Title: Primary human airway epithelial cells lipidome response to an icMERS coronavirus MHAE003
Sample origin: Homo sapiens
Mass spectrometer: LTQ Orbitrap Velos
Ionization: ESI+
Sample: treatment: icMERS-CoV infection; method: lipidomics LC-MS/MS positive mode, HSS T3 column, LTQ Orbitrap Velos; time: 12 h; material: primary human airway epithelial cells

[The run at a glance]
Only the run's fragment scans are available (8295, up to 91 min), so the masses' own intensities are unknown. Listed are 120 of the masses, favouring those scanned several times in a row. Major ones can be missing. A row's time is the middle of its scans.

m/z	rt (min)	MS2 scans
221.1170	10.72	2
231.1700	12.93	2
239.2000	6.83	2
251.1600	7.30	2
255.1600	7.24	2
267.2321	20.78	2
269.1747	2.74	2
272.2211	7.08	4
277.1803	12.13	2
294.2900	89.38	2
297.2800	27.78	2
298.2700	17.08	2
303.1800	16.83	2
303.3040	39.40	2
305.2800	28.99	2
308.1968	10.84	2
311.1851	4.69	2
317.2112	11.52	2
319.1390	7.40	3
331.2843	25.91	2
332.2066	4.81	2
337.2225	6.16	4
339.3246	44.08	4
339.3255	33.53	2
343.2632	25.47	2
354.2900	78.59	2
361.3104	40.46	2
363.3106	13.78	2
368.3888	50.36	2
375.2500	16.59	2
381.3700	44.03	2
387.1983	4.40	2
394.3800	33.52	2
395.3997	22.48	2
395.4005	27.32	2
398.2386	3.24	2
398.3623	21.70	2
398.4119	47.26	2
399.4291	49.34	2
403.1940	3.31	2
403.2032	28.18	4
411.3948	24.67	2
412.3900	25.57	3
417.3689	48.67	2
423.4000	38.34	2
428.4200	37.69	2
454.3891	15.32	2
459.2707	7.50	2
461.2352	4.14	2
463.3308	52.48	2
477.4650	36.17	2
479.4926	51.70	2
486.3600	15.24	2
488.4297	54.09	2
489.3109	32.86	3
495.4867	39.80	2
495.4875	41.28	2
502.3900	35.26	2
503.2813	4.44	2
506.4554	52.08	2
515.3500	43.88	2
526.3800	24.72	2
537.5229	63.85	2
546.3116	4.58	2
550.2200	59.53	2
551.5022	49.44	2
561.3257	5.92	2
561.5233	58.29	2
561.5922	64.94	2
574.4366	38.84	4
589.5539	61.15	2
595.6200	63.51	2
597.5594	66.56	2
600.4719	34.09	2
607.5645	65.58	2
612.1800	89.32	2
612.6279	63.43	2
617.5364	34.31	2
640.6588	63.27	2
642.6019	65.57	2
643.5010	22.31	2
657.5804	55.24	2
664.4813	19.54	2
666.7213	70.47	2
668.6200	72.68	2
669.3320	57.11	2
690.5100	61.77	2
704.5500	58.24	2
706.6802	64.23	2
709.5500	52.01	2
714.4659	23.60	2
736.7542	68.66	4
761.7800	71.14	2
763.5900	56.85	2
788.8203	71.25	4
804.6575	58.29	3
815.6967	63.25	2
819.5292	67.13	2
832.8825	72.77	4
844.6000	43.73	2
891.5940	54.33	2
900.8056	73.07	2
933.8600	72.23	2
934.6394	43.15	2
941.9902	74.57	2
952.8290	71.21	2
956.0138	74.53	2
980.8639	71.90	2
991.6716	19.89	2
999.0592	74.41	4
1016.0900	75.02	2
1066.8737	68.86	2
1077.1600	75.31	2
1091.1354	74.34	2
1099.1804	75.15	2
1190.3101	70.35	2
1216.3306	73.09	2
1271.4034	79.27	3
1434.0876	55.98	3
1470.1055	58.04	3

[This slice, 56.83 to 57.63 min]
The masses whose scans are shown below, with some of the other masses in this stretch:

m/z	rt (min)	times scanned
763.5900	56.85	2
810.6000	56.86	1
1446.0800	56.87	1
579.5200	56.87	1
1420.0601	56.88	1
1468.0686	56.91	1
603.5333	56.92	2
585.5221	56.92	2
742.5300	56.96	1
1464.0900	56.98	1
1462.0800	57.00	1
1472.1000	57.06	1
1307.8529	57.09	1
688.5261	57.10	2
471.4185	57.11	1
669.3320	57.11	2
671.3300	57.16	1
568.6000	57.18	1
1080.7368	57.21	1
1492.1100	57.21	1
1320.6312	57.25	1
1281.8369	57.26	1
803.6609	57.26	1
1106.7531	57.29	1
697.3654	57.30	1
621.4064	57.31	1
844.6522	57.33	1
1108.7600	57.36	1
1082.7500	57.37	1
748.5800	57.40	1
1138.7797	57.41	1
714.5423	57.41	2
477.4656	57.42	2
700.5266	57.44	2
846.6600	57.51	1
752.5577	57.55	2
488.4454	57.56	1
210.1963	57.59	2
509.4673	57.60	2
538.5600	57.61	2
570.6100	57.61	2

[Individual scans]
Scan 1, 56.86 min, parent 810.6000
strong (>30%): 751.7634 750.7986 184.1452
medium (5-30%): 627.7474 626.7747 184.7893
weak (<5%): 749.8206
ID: Tentative composition C46H85NO8P+. A better scan would help confirm this. Much of the strong signal is not assigned to this ion.

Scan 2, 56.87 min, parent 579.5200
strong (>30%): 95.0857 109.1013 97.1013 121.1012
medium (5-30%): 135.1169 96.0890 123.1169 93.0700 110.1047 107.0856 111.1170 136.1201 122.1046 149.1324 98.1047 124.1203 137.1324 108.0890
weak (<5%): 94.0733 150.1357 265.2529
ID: Low-mass fragments fit 149.1324 C11H17+, 137.1324 C10H17+, 135.1169 C10H15+, 123.1169 C9H15+, 121.1012 C9H13+, 111.1170 C8H15+, 109.1013 C8H13+, 107.0856 C8H11+, 97.1013 C7H13+, 95.0857 C7H11+, 93.0700 C7H9+.

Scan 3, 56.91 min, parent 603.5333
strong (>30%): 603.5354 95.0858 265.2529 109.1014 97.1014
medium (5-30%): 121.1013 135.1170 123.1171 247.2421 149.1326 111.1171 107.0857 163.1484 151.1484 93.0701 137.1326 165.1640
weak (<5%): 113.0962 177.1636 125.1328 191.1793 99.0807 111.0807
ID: Ion C39H71O4+, likely [M+H-H2O]+ of C39H72O5; structure open.
Peak formulas, by exact mass: m/z 603.5354 C39H71O4+ (precursor) | m/z 265.2529 C18H33O+ | m/z 247.2421 C18H31+ | m/z 191.1793 C14H23+ | m/z 177.1636 C13H21+ | m/z 165.1640 C12H21+ | m/z 163.1484 C12H19+ | m/z 151.1484 C11H19+ | m/z 149.1326 C11H17+ | m/z 137.1326 C10H17+ | m/z 135.1170 C10H15+ | m/z 125.1328 C9H17+ | m/z 123.1171 C9H15+ | m/z 121.1013 C9H13+ | m/z 113.0962 C7H13O+ | m/z 111.1171 C8H15+ | m/z 111.0807 C7H11O+ | m/z 109.1014 C8H13+ | m/z 107.0857 C8H11+ | m/z 99.0807 C6H11O+ | m/z 97.1014 C7H13+ | m/z 95.0858 C7H11+ | m/z 93.0701 C7H9+

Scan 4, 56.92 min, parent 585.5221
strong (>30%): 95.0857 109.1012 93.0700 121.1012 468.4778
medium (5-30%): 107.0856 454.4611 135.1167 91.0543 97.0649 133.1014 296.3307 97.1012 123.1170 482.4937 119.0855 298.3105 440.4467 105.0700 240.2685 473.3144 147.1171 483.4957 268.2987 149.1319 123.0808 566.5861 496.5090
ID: Tentative composition C39H69O3+.
Peak formulas, by exact mass: m/z 483.4957 C35H63+ | m/z 149.1319 C11H17+ | m/z 147.1171 C11H15+ | m/z 135.1167 C10H15+ | m/z 133.1014 C10H13+ | m/z 123.1170 C9H15+ | m/z 123.0808 C8H11O+ | m/z 121.1012 C9H13+ | m/z 119.0855 C9H11+ | m/z 109.1012 C8H13+ | m/z 107.0856 C8H11+ | m/z 105.0700 C8H9+ | m/z 97.1012 C7H13+ | m/z 97.0649 C6H9O+ | m/z 95.0857 C7H11+ | m/z 93.0700 C7H9+ | m/z 91.0543 C7H7+

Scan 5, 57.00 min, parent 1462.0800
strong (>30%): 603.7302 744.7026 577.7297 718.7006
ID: Tentative composition C78H156N2NaO16P2+. This ion alone may not settle the call. Much of the strong signal is not assigned to this ion.

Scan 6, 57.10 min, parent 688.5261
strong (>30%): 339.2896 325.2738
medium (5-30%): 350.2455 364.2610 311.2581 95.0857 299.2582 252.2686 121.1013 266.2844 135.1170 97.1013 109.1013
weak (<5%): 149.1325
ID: Ion C38H75NO7P+, likely [M+H]+ of C38H74NO7P; structure open.
Peak formulas, by exact mass: m/z 364.2610 C18H39NO4P+ | m/z 350.2455 C17H37NO4P+ | m/z 339.2896 C21H39O3+ | m/z 325.2738 C20H37O3+ | m/z 311.2581 C19H35O3+ | m/z 299.2582 C18H35O3+ | m/z 266.2844 C18H36N+ | m/z 252.2686 C17H34N+ | m/z 149.1325 C11H17+ | m/z 135.1170 C10H15+ | m/z 121.1013 C9H13+ | m/z 109.1013 C8H13+ | m/z 97.1013 C7H13+ | m/z 95.0857 C7H11+

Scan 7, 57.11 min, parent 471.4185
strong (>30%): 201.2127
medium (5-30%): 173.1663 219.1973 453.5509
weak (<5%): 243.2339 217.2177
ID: Tentative composition C32H55O2+. A better scan would help confirm this.

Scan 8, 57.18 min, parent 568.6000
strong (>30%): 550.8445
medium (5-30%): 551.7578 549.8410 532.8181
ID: Likely inorganic or metal-containing ion.

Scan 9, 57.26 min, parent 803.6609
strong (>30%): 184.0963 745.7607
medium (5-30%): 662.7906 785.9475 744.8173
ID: Probably SM 40:1;O3, C45H91N2O7P, as [M+H]+. A better scan would help confirm this.
Peak formulas, by exact mass: m/z 184.0963 C9H14NO3+

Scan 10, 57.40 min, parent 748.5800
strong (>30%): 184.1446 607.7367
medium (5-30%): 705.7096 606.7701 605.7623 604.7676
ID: Tentative composition C41H83NO8P+. A better scan would help confirm this. Much of the strong signal is not assigned to this ion.

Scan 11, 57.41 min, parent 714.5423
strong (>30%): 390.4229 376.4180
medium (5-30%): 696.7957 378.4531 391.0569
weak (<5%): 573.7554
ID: The ion is C40H77NO7P+. A better scan would help confirm this.

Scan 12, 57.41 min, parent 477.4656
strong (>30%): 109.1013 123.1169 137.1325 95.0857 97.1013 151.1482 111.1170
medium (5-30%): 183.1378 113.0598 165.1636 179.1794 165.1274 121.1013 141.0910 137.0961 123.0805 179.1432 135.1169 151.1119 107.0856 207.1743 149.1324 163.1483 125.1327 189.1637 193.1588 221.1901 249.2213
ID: The ion is C32H61O2+.
Peak formulas, by exact mass: m/z 249.2213 C17H29O+ | m/z 221.1901 C15H25O+ | m/z 207.1743 C14H23O+ | m/z 193.1588 C13H21O+ | m/z 189.1637 C14H21+ | m/z 183.1378 C11H19O2+ | m/z 179.1794 C13H23+ | m/z 179.1432 C12H19O+ | m/z 165.1636 C12H21+ | m/z 165.1274 C11H17O+ | m/z 163.1483 C12H19+ | m/z 151.1482 C11H19+ | m/z 151.1119 C10H15O+ | m/z 149.1324 C11H17+ | m/z 141.0910 C8H13O2+ | m/z 137.1325 C10H17+ | m/z 137.0961 C9H13O+ | m/z 135.1169 C10H15+ | m/z 125.1327 C9H17+ | m/z 123.1169 C9H15+ | m/z 123.0805 C8H11O+ | m/z 121.1013 C9H13+ | m/z 113.0598 C6H9O2+ | m/z 111.1170 C8H15+ | m/z 109.1013 C8H13+ | m/z 107.0856 C8H11+ | m/z 97.1013 C7H13+ | m/z 95.0857 C7H11+

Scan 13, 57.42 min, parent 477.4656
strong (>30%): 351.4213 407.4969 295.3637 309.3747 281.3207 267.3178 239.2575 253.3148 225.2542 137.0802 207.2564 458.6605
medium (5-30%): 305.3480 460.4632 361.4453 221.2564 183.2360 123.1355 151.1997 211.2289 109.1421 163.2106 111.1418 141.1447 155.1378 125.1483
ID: The ion is C32H61O2+. A better scan would help confirm this. Much of the strong signal is not assigned to this ion.

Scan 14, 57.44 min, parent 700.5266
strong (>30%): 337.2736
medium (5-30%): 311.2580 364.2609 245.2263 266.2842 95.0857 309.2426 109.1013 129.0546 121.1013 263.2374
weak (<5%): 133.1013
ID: Level 3: C39H74NO7P | [M+H]+ | PE O-34:3 or isomer.
Peak formulas, by exact mass: m/z 364.2609 C18H39NO4P+ | m/z 337.2736 C21H37O3+ | m/z 266.2842 C18H36N+ | m/z 263.2374 C18H31O+ | m/z 245.2263 C18H29+ | m/z 133.1013 C10H13+ | m/z 121.1013 C9H13+ | m/z 109.1013 C8H13+ | m/z 95.0857 C7H11+

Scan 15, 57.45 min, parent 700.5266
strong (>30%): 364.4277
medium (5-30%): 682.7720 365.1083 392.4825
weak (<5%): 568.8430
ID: Tentative composition C39H75NO7P+. A better scan would help confirm this. Much of the strong signal is not assigned to this ion.

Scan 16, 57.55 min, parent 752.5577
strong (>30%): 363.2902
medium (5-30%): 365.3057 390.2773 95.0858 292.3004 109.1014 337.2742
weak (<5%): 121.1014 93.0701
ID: The ion is C43H79NO7P+. Likely class: Glycerophospholipids.
Peak formulas, by exact mass: m/z 365.3057 C23H41O3+ | m/z 363.2902 C23H39O3+ | m/z 337.2742 C21H37O3+ | m/z 292.3004 C20H38N+ | m/z 121.1014 C9H13+ | m/z 109.1014 C8H13+ | m/z 95.0858 C7H11+ | m/z 93.0701 C7H9+

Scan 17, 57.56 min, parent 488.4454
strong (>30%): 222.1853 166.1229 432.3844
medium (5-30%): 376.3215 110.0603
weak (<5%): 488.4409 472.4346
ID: Ion C32H58NO2+, likely [M+H]+ of C32H57NO2; structure open.
Structure candidates for C32H57NO2 [M+H]+, most likely first: 0.15 CCCCCCCCCCCCCCCCCC(=O)Nc1cc(C(C)(C)C)cc(C(C)(C)C)c1O (in silico) | 0.09 N-(3,5-ditert-butyl-4-hydroxyphenyl)octadecanamide, CCCCCCCCCCCCCCCCCC(=O)Nc1cc(C(C)(C)C)c(O)c(C(C)(C)C)c1 | 0.76 other
Peak formulas, by exact mass: m/z 488.4409 C32H58NO2+ (precursor) | m/z 432.3844 C28H50NO2+ | m/z 376.3215 C24H42NO2+ | m/z 222.1853 C14H24NO+ | m/z 166.1229 C10H16NO+ | m/z 110.0603 C6H8NO+

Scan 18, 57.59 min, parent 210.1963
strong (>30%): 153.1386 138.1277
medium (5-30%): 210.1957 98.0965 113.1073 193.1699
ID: Ion C12H24N3+, likely [M+H]+ of C12H23N3; structure open.
Peak formulas, by exact mass: m/z 210.1957 C12H24N3+ (precursor) | m/z 193.1699 C12H21N2+ | m/z 153.1386 C9H17N2+ | m/z 138.1277 C9H16N+ | m/z 113.1073 C6H13N2+ | m/z 98.0965 C6H12N+

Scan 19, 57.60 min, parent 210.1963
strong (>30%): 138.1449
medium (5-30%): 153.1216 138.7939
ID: The ion is C12H24N3+. A better scan would help confirm this. Much of the strong signal is not assigned to this ion.

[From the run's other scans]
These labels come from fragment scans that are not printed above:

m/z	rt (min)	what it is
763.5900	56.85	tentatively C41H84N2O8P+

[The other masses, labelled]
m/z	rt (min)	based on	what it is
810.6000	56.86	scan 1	tentatively C46H85NO8P+ (the spectrum may be mixed)
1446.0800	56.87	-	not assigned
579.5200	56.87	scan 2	not assigned
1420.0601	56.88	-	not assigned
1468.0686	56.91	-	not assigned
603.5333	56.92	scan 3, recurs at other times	probably C39H72O5 [M+H-H2O]+ (perhaps background, or a peak's tail)
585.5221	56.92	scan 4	tentatively C39H69O3+
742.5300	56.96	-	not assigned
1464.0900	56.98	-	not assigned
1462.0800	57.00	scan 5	tentatively C78H156N2NaO16P2+ (the spectrum may be mixed)
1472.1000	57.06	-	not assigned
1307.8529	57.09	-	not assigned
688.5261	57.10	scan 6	probably C38H74NO7P [M+H]+
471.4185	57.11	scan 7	tentatively C32H55O2+
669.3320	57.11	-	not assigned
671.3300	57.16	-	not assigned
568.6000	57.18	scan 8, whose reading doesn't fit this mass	not assigned
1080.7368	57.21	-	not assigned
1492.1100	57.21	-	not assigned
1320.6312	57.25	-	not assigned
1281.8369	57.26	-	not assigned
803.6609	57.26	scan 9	likely SM 40:1;O3, C45H91N2O7P [M+H]+
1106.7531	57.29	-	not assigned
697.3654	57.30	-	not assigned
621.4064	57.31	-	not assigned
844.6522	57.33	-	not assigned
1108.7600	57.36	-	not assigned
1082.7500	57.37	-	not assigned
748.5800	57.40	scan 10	tentatively C41H83NO8P+ (the spectrum may be mixed)
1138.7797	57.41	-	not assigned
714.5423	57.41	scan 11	probably C40H77NO7P+
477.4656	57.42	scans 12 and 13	C32H61O2+
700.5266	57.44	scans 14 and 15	tentatively PE O-34:3 or an isomer, C39H74NO7P [M+H]+
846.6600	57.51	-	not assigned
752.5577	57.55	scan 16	C43H79NO7P+
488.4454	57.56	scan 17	probably C32H57NO2 [M+H]+
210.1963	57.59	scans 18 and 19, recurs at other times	probably C12H23N3 [M+H]+ (perhaps background, or a peak's tail)
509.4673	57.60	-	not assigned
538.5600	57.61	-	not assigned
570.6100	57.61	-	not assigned